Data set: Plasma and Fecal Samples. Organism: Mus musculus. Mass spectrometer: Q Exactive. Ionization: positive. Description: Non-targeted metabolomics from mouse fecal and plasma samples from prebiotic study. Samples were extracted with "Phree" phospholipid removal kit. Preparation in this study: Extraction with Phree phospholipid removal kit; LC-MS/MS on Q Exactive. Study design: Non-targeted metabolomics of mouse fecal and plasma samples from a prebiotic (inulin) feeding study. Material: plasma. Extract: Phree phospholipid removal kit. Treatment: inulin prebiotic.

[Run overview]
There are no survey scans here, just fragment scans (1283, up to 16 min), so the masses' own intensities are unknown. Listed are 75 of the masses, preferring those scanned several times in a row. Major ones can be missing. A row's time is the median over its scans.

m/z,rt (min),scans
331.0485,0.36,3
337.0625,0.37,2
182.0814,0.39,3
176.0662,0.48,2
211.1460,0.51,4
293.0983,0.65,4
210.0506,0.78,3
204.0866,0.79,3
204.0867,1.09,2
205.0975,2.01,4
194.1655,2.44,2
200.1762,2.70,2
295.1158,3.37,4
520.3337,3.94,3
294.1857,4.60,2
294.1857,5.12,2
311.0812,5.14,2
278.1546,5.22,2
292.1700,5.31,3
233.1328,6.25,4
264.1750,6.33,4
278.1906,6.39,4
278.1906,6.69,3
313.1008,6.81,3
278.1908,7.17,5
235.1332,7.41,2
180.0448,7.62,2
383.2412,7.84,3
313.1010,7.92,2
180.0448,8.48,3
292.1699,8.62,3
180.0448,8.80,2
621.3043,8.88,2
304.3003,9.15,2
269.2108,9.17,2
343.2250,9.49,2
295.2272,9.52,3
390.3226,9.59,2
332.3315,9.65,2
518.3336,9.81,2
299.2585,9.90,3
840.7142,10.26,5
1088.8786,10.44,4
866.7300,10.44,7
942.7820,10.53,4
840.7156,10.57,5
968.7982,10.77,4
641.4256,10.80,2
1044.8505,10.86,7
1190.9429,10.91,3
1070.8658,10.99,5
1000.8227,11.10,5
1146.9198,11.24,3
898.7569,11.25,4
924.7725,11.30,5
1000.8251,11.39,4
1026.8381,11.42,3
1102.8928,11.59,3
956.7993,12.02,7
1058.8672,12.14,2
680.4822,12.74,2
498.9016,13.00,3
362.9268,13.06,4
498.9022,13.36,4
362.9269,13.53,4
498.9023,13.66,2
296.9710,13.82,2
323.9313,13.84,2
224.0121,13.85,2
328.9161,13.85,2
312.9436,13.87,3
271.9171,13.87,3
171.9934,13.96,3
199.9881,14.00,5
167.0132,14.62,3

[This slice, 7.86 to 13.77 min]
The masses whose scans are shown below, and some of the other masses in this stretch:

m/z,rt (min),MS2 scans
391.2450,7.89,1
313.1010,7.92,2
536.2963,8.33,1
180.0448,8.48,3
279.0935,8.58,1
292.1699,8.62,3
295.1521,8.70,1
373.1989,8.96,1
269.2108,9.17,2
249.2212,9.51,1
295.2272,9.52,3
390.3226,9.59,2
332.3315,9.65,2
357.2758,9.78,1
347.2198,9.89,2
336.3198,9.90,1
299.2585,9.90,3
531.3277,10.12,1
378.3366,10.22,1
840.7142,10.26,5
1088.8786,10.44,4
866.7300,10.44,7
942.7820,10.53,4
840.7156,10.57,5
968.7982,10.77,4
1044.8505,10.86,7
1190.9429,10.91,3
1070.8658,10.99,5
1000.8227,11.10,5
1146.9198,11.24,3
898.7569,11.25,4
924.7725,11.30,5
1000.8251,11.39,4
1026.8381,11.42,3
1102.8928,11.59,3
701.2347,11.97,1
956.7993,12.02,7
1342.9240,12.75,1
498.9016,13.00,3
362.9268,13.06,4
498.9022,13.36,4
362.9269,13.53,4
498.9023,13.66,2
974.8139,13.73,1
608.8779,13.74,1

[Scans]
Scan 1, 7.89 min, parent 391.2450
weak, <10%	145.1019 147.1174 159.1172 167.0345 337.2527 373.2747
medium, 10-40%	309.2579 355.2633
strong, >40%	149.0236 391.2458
Likely formula C21H36O5 ([M+Na]+, ion C21H36NaO5+).
Peaks:
391.2458: C21H36NaO5+ precursor
167.0345: C8H7O4+
159.1172: C12H15+
149.0236: C8H5O3+
145.1019: C11H13+

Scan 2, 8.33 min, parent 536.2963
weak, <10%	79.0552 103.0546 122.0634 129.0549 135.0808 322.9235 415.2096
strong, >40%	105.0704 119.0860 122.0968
Low-mass fragments fit 135.0808 C9H11O+, 122.0968 C8H12N+, 119.0860 C9H11+, 105.0704 C8H9+. Formula candidates: C27H42N3O8+ 0.10. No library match.

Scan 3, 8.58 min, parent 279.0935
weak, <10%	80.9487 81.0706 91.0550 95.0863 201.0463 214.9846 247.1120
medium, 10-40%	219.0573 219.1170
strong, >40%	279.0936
Ion formula probably C18H16OP+.

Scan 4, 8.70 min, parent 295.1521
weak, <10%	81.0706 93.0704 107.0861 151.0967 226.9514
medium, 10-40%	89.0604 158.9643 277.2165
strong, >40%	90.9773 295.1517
Low-mass fragments fit 107.0861 C8H11+, 93.0704 C7H9+, 89.0604 C4H9O2+, 81.0706 C6H9+. Often a marker: 89.0604 (polyethylene glycol unit); isomers are possible. No formula scored well. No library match.

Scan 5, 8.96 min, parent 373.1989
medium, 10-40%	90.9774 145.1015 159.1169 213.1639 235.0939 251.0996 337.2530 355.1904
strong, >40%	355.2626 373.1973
Likely formula C20H30O5 ([M+Na]+, ion C20H30NaO5+).
Peaks:
373.1973: C20H30NaO5+ precursor
235.0939: C11H16NaO4+ (loss of C9H14O)
213.1639: C16H21+ (loss of C4H9NaO5)
159.1169: C12H15+
145.1015: C11H13+

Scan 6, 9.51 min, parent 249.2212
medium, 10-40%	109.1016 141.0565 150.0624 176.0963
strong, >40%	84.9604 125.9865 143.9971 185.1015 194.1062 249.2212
Ion formula C17H29O+; adduct and structure open. This scan alone may not settle the call. Much of the strong signal is not assigned to this ion.

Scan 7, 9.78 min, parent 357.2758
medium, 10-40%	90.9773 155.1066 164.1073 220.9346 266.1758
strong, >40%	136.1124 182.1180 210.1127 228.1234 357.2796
Low-mass fragments fit 136.1124 C9H14N+. Formula candidates: C19H37N2O4+ 0.18. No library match.

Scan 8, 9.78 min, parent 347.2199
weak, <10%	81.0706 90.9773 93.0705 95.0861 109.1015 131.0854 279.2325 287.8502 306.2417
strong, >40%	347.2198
Likely formula C19H32O4 ([M+Na]+, ion C19H32NaO4+).
Peaks:
347.2198: C19H32NaO4+ precursor
279.2325: C18H31O2+ (loss of CHNaO2)
131.0854: C10H11+
109.1015: C8H13+
95.0861: C7H11+
93.0705: C7H9+
81.0706: C6H9+
Chance of each structure for C19H32O4 [M+Na]+:
Protolichesterinic acid, C=C1C(=O)OC(CCCCCCCCCCCCC)C1C(=O)O, p=29%
not listed, p=71%

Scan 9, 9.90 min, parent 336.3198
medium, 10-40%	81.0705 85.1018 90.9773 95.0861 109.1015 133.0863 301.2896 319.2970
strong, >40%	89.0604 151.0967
Low-mass fragments fit 133.0863 C6H13O3+, 109.1015 C8H13+, 95.0861 C7H11+, 89.0604 C4H9O2+, 85.1018 C6H13+, 81.0705 C6H9+. Often a marker: 133.0863 (polyethylene glycol unit), 89.0604 (polyethylene glycol unit); isomers are possible. No formula scored well. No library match.

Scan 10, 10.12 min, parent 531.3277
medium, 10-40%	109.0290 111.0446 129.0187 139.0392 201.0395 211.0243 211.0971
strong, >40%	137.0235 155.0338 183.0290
Low-mass fragments fit 139.0392 C7H7O3+, 129.0187 C5H5O4+, 111.0446 C6H7O2+, 109.0290 C6H5O2+. No formula scored well. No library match.

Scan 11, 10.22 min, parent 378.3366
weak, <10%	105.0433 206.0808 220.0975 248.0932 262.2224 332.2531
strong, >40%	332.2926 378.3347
Ion formula probably C22H45NNaO2+. This ion alone may not settle the call.
Peaks:
378.3347: C22H45NNaO2+ precursor
332.2926: C20H39NNaO+ (loss of C2H6O)

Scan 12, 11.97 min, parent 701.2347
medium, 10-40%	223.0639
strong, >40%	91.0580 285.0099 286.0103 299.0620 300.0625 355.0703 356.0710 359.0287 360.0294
Likely siloxane background ion.

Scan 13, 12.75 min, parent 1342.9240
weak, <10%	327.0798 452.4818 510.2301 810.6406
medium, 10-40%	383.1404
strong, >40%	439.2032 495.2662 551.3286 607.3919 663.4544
Ion formula C84H130NO8P2+; adduct and structure open. This ion alone may not settle the call. Much of the strong signal is not assigned to this ion.

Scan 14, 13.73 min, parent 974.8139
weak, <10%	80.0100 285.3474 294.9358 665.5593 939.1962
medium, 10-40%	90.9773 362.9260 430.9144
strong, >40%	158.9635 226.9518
Likely salt cluster ion.

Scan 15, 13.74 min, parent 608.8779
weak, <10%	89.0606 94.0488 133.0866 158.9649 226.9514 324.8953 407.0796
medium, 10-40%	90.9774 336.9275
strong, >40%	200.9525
Likely inorganic or metal-containing ion.

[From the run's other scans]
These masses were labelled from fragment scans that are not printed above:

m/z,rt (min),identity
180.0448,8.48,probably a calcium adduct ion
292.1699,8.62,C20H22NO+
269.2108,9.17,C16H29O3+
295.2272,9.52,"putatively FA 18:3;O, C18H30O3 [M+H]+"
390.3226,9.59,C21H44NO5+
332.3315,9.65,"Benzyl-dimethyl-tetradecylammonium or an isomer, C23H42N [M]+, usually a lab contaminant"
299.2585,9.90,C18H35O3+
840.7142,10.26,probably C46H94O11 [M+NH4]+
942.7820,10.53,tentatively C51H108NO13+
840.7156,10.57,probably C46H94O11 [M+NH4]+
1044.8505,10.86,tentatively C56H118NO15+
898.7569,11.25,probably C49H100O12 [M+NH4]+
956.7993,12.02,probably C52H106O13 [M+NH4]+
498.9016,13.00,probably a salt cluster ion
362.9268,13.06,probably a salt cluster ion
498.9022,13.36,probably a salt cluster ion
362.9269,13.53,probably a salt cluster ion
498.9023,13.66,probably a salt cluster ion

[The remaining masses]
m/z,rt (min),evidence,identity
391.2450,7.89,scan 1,probably C21H36O5 [M+Na]+
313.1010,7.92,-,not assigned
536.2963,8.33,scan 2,not assigned
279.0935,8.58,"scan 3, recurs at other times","tentatively C18H16OP+ (perhaps background, or a peak's tail)"
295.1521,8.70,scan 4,not assigned
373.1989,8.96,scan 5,probably C20H30O5 [M+Na]+
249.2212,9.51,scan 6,probably C17H29O+ (the spectrum may be mixed)
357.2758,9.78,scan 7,not assigned
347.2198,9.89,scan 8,probably C19H32O4 [M+Na]+
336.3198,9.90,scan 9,not assigned
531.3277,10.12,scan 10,not assigned
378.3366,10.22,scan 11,tentatively C22H45NNaO2+
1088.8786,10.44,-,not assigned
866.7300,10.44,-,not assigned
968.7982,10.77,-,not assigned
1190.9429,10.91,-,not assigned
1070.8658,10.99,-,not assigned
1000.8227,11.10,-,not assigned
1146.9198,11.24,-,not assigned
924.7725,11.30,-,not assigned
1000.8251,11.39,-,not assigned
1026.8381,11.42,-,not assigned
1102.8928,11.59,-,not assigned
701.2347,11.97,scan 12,probably a siloxane background ion
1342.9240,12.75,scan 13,probably C84H130NO8P2+ (the spectrum may be mixed)
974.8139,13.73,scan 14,probably a salt cluster ion
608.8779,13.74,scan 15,probably an inorganic or metal-containing ion